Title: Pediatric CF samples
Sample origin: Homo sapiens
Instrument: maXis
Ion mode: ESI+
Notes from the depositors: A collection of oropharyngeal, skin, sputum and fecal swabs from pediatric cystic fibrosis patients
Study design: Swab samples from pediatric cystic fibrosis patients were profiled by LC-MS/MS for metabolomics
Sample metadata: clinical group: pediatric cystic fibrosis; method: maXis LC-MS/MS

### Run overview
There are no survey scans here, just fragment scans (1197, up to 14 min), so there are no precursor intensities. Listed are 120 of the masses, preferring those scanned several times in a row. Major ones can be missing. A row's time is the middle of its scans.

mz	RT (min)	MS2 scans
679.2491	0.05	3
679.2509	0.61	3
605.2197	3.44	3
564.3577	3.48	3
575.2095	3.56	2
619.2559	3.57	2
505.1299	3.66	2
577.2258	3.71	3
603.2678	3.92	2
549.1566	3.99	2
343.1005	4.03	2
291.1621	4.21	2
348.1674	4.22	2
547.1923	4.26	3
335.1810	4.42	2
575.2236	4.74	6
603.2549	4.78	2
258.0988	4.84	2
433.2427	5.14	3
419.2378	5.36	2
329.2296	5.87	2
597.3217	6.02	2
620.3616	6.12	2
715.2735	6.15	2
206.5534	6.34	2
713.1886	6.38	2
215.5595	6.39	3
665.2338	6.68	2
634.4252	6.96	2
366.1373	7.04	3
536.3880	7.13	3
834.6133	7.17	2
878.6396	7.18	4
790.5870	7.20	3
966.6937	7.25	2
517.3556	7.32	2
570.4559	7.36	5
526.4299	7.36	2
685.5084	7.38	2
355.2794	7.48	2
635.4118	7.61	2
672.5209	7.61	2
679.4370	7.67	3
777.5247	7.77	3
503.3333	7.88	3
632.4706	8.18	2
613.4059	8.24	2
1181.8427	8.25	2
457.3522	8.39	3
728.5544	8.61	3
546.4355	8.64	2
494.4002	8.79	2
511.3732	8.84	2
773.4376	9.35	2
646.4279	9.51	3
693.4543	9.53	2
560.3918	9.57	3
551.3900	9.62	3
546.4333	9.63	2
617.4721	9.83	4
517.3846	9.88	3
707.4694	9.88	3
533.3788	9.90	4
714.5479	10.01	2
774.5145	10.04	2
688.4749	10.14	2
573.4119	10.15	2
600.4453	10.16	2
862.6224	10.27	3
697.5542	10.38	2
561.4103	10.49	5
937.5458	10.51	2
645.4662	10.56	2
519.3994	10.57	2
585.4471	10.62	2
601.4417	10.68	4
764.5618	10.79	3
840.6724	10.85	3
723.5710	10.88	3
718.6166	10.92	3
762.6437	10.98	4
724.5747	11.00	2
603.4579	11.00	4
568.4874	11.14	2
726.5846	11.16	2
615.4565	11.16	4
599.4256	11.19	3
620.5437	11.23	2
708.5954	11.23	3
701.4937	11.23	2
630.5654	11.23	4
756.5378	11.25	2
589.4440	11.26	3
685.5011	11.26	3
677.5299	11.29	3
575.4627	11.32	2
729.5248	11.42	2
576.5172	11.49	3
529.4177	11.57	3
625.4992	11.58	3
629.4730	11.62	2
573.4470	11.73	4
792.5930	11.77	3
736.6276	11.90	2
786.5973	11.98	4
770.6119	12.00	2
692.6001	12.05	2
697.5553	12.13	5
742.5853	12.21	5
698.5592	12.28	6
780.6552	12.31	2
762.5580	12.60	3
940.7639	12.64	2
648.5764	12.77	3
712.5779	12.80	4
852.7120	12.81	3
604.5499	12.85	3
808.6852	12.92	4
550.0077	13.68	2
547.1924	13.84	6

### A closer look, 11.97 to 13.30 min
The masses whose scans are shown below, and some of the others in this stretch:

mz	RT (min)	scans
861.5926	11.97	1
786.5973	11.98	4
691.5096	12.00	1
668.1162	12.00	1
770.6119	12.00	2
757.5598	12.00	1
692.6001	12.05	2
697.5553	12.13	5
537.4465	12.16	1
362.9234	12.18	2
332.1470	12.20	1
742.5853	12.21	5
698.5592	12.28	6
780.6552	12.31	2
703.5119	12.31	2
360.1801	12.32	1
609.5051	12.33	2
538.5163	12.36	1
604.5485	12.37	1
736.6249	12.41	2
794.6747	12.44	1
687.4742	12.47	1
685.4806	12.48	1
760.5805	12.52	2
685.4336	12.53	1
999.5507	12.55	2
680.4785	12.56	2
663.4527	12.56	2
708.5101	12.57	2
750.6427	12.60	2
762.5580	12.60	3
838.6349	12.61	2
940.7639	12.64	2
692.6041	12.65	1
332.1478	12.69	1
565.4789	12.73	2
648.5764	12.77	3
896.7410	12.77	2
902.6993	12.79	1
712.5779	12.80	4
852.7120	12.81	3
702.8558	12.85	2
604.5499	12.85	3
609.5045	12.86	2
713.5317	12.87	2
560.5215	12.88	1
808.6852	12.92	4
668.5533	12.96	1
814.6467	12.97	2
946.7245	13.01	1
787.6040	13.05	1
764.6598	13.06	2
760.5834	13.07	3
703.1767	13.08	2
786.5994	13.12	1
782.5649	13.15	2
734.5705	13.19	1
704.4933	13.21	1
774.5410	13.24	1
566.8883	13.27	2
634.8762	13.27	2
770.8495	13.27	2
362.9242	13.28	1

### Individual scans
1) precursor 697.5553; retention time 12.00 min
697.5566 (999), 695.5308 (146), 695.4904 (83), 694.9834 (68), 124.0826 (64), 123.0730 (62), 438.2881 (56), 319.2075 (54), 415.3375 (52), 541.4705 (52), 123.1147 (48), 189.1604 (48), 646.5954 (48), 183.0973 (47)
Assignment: No confident formula. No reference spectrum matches.

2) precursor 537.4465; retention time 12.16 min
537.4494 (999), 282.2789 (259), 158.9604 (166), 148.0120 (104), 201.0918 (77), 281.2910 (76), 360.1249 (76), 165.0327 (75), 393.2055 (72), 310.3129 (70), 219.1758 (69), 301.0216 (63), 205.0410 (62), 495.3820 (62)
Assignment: The ion is C31H62NaO5+. This ion alone may not settle the call.

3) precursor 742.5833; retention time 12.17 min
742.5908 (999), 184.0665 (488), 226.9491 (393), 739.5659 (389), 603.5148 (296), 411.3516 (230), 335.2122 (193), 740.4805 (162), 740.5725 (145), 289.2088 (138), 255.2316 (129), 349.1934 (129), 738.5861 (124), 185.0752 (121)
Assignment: No confident formula. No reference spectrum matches.

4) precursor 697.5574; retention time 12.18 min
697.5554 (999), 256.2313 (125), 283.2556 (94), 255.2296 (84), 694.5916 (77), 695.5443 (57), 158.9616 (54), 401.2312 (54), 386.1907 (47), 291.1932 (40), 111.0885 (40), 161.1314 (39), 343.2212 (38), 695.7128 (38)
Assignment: By mass alone: 161.1314 C12H17+. No confident formula. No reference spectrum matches.

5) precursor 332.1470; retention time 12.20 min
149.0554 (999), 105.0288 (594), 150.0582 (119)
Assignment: Tentative composition C18H22NO5+. A better scan would help confirm this. Some main peaks are unassigned, so the spectrum may be mixed.

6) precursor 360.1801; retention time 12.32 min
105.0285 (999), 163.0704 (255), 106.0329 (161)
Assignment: Tentative composition C20H26NO5+. This ion alone may not settle the call. Some main peaks are unassigned, so the spectrum may be mixed.

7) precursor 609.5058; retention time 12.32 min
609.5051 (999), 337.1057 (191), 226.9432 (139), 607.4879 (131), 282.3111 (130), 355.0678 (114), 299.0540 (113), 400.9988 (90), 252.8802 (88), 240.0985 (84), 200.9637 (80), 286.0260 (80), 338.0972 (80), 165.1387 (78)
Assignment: Tentative composition C37H69O6+. A better scan would help confirm this.

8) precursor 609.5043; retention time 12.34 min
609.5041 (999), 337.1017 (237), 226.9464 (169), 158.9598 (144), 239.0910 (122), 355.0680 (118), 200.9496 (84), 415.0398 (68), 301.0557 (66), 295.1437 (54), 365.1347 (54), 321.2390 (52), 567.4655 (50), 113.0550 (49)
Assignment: Tentative composition C37H69O6+. A better scan would help confirm this.

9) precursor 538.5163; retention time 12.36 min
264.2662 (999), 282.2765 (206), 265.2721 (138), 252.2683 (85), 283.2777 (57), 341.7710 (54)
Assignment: Cer 18:1;O2/16:0, C34H67NO3, [M+H]+; ceramide by its class-specific fragments.

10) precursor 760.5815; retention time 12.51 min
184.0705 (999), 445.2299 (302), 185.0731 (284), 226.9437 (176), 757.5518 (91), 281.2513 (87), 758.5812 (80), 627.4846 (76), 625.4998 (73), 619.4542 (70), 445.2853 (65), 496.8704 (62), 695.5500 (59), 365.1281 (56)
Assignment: The ion is C42H83NO8P+.

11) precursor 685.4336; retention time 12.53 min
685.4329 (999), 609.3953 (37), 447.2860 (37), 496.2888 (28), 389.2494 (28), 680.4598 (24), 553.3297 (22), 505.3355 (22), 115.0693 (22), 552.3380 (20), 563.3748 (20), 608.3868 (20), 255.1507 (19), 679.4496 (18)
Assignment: The ion is C42H63NaO4P+. This ion alone may not settle the call.

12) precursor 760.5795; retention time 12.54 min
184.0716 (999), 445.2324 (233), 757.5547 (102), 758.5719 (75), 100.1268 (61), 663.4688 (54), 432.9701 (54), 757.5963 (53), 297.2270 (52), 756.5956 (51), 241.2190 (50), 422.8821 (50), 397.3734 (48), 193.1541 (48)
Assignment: Level 3: PC 34:1 | C42H82NO8P | [M+H]+.

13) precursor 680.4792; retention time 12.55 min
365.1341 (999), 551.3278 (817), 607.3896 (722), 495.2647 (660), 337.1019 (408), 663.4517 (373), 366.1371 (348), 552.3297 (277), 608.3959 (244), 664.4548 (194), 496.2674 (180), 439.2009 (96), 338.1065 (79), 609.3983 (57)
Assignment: Mass differences fit NH3 to 663.4517. Tentative composition C42H67NO4P+. A better scan would help confirm this. Estimated probability 0.82.

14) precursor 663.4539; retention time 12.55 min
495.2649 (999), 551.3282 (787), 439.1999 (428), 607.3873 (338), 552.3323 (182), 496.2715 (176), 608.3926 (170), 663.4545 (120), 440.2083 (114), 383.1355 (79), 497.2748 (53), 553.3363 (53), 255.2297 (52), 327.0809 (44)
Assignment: [M+H]+ of Tris(2,4-di-tert-butylphenyl)phosphate (C42H63O4P); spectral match. C(C)(C)(C)c1ccc(OP(=O)(Oc2ccc(C(C)(C)C)cc2C(C)(C)C)Oc2ccc(C(C)(C)C)cc2C(C)(C)C)c(C(C)(C)C)c1

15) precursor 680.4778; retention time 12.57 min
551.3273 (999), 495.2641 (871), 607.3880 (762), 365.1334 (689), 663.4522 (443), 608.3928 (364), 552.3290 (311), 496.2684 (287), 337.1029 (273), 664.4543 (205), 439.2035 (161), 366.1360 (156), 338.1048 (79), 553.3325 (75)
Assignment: Appears at about the same time as scan 14, and together they fit one molecule, C42H63O4P, as [M+H]+ there and [M+NH4]+ here. Mass differences fit NH3 to 663.4522. [M+NH4]+ of C42H63O4P, probably Tris(2,4-di-tert-butylphenyl)phosphate, CC(C)(C)c1ccc(OP(=O)(Oc2ccc(C(C)(C)C)cc2C(C)(C)C)Oc2ccc(C(C)(C)C)cc2C(C)(C)C)c(C(C)(C)C)c1. A better scan would help confirm this. Estimated probability 0.75.
Possible structures for C42H63O4P [M+NH4]+ (probability):
75% Tris(2,4-di-tert-butylphenyl)phosphate, CC(C)(C)c1ccc(OP(=O)(Oc2ccc(C(C)(C)C)cc2C(C)(C)C)Oc2ccc(C(C)(C)C)cc2C(C)(C)C)c(C(C)(C)C)c1
25% something else

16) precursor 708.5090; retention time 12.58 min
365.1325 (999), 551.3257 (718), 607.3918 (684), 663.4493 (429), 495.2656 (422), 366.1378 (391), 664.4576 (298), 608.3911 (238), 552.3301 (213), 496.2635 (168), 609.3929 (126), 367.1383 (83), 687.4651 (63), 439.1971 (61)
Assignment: Mass differences fit C2H7N to 663.4493. Tentative formulas, best first: C44H71NO4P+, score 0.10. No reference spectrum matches.

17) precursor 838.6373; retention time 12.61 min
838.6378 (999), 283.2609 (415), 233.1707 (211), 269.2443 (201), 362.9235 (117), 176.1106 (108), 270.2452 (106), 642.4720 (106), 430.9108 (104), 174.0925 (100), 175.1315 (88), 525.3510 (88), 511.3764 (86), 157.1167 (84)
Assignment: Tentative composition C46H89NNaO10+. This ion alone may not settle the call.

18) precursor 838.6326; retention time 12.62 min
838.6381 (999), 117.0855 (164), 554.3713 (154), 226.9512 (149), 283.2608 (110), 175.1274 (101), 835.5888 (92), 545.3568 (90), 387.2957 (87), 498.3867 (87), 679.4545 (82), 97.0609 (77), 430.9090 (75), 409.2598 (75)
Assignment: Tentative composition C46H89NNaO10+. This ion alone may not settle the call.

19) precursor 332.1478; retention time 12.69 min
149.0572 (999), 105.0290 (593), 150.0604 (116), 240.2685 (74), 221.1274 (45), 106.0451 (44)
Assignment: Tentative composition C18H22NO5+. A better scan would help confirm this. Some main peaks are unassigned, so the spectrum may be mixed.

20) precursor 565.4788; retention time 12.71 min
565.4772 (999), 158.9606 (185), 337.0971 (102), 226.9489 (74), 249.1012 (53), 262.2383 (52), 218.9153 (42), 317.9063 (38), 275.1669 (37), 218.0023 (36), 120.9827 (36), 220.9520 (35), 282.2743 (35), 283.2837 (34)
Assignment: Tentative composition C33H66NaO5+. This ion alone may not settle the call.

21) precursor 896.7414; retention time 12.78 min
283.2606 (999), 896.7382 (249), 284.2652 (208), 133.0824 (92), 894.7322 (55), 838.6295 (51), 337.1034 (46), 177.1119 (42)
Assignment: Tentative composition C49H102NO12+.

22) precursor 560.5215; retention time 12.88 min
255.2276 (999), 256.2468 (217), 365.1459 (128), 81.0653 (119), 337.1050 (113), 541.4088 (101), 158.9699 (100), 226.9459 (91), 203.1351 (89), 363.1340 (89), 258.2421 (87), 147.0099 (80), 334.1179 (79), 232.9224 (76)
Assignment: Tentative composition C33H70NO5+. A better scan would help confirm this. Some main peaks are unassigned, so the spectrum may be mixed.

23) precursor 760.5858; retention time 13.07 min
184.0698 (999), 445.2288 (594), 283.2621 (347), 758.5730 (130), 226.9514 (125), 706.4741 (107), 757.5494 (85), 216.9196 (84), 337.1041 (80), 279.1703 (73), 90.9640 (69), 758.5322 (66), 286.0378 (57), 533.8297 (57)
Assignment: Tentative composition C42H83NO8P+.

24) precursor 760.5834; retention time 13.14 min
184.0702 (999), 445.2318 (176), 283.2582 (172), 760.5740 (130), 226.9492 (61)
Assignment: The ion is C42H83NO8P+.

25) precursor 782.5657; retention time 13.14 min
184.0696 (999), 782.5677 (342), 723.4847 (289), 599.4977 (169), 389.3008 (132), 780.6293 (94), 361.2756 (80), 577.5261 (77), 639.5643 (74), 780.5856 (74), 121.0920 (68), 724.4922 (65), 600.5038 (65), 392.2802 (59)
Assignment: The ion is C42H82NNaO8P+. This ion alone may not settle the call. Estimated probability 0.97.

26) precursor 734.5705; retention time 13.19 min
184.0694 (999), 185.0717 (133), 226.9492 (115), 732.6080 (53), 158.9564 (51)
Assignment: Tentative composition C40H81NO8P+.

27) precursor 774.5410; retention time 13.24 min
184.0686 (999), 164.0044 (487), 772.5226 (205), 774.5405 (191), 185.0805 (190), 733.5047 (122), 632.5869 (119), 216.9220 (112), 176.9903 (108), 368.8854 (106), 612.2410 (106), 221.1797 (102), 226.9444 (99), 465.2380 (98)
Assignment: Fragment formulas: 465.2380 C25H38O6P+, 185.0805 C9H13O4+. Tentative composition C45H77NO7P+. Some main peaks are unassigned, so the spectrum may be mixed.

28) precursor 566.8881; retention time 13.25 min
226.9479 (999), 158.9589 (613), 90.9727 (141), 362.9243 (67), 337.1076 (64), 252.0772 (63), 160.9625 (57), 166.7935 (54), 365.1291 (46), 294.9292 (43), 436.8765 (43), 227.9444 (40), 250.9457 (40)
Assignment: Likely salt cluster ion. Estimated probability 0.80.

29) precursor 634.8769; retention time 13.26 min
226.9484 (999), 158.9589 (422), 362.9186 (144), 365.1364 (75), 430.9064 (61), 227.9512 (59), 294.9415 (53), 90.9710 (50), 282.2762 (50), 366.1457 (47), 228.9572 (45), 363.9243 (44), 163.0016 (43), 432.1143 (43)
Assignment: Likely salt cluster ion. Estimated probability 0.80.

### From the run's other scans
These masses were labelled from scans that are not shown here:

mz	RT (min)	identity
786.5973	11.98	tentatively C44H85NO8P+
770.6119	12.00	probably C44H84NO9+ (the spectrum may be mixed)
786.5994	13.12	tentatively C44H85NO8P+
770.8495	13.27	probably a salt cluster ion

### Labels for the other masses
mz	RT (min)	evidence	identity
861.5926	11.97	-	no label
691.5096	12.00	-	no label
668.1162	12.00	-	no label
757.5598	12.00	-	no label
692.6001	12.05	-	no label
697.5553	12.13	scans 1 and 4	no label
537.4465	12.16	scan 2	probably C31H62NaO5+
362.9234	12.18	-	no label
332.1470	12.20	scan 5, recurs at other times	tentatively C18H22NO5+ (the spectrum may be mixed) (perhaps background, or a peak's tail)
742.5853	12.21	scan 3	no label
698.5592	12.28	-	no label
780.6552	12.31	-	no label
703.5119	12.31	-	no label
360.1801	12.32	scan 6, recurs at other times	tentatively C20H26NO5+ (the spectrum may be mixed) (perhaps background, or a peak's tail)
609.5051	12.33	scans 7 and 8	tentatively C37H69O6+
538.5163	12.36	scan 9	Cer 18:1;O2/16:0, C34H67NO3 [M+H]+
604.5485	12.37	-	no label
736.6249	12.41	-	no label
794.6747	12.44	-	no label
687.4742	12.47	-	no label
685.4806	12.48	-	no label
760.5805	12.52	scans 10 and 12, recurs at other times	PC 34:1, C42H82NO8P [M+H]+ (perhaps background, or a peak's tail)
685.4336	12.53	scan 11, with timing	probably [M+Na]+ of the molecule that gives 663.4527 (putatively Tris(2,4-di-tert-butylphenyl)phosphate), usually a lab contaminant
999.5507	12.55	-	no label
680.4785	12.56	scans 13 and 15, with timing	probably [M+NH4]+ of the molecule that gives 663.4527 (putatively Tris(2,4-di-tert-butylphenyl)phosphate), usually a lab contaminant
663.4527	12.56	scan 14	putatively Tris(2,4-di-tert-butylphenyl)phosphate, C42H63O4P [M+H]+, usually a lab contaminant
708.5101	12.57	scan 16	no label
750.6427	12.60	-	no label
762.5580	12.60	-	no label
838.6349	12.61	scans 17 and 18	tentatively C46H89NNaO10+
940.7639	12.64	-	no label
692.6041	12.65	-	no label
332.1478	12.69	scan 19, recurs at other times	tentatively C18H22NO5+ (the spectrum may be mixed) (perhaps background, or a peak's tail)
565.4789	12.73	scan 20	tentatively C33H66NaO5+
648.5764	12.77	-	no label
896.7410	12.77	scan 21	tentatively C49H102NO12+
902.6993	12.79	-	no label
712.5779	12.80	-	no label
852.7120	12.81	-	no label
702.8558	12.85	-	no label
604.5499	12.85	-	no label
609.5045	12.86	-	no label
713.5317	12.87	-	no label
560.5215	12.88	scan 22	tentatively C33H70NO5+ (the spectrum may be mixed)
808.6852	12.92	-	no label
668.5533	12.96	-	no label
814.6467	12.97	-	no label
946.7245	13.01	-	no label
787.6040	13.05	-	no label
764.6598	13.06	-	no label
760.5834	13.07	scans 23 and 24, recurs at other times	tentatively C42H83NO8P+ (perhaps background, or a peak's tail)
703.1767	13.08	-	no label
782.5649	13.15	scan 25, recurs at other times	probably C42H82NNaO8P+ (perhaps background, or a peak's tail)
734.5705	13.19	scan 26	tentatively C40H81NO8P+
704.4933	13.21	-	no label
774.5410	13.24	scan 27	tentatively C45H77NO7P+ (the spectrum may be mixed)
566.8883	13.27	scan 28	probably a salt cluster ion
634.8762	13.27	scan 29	probably a salt cluster ion
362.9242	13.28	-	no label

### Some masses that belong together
- At 12.56 min, 3 masses probably come from one molecule, putatively Tris(2,4-di-tert-butylphenyl)phosphate (C42H63O4P), usually a lab contaminant: 663.4527 [M+H]+, 685.4336 [M+Na]+ and 680.4785 [M+NH4]+.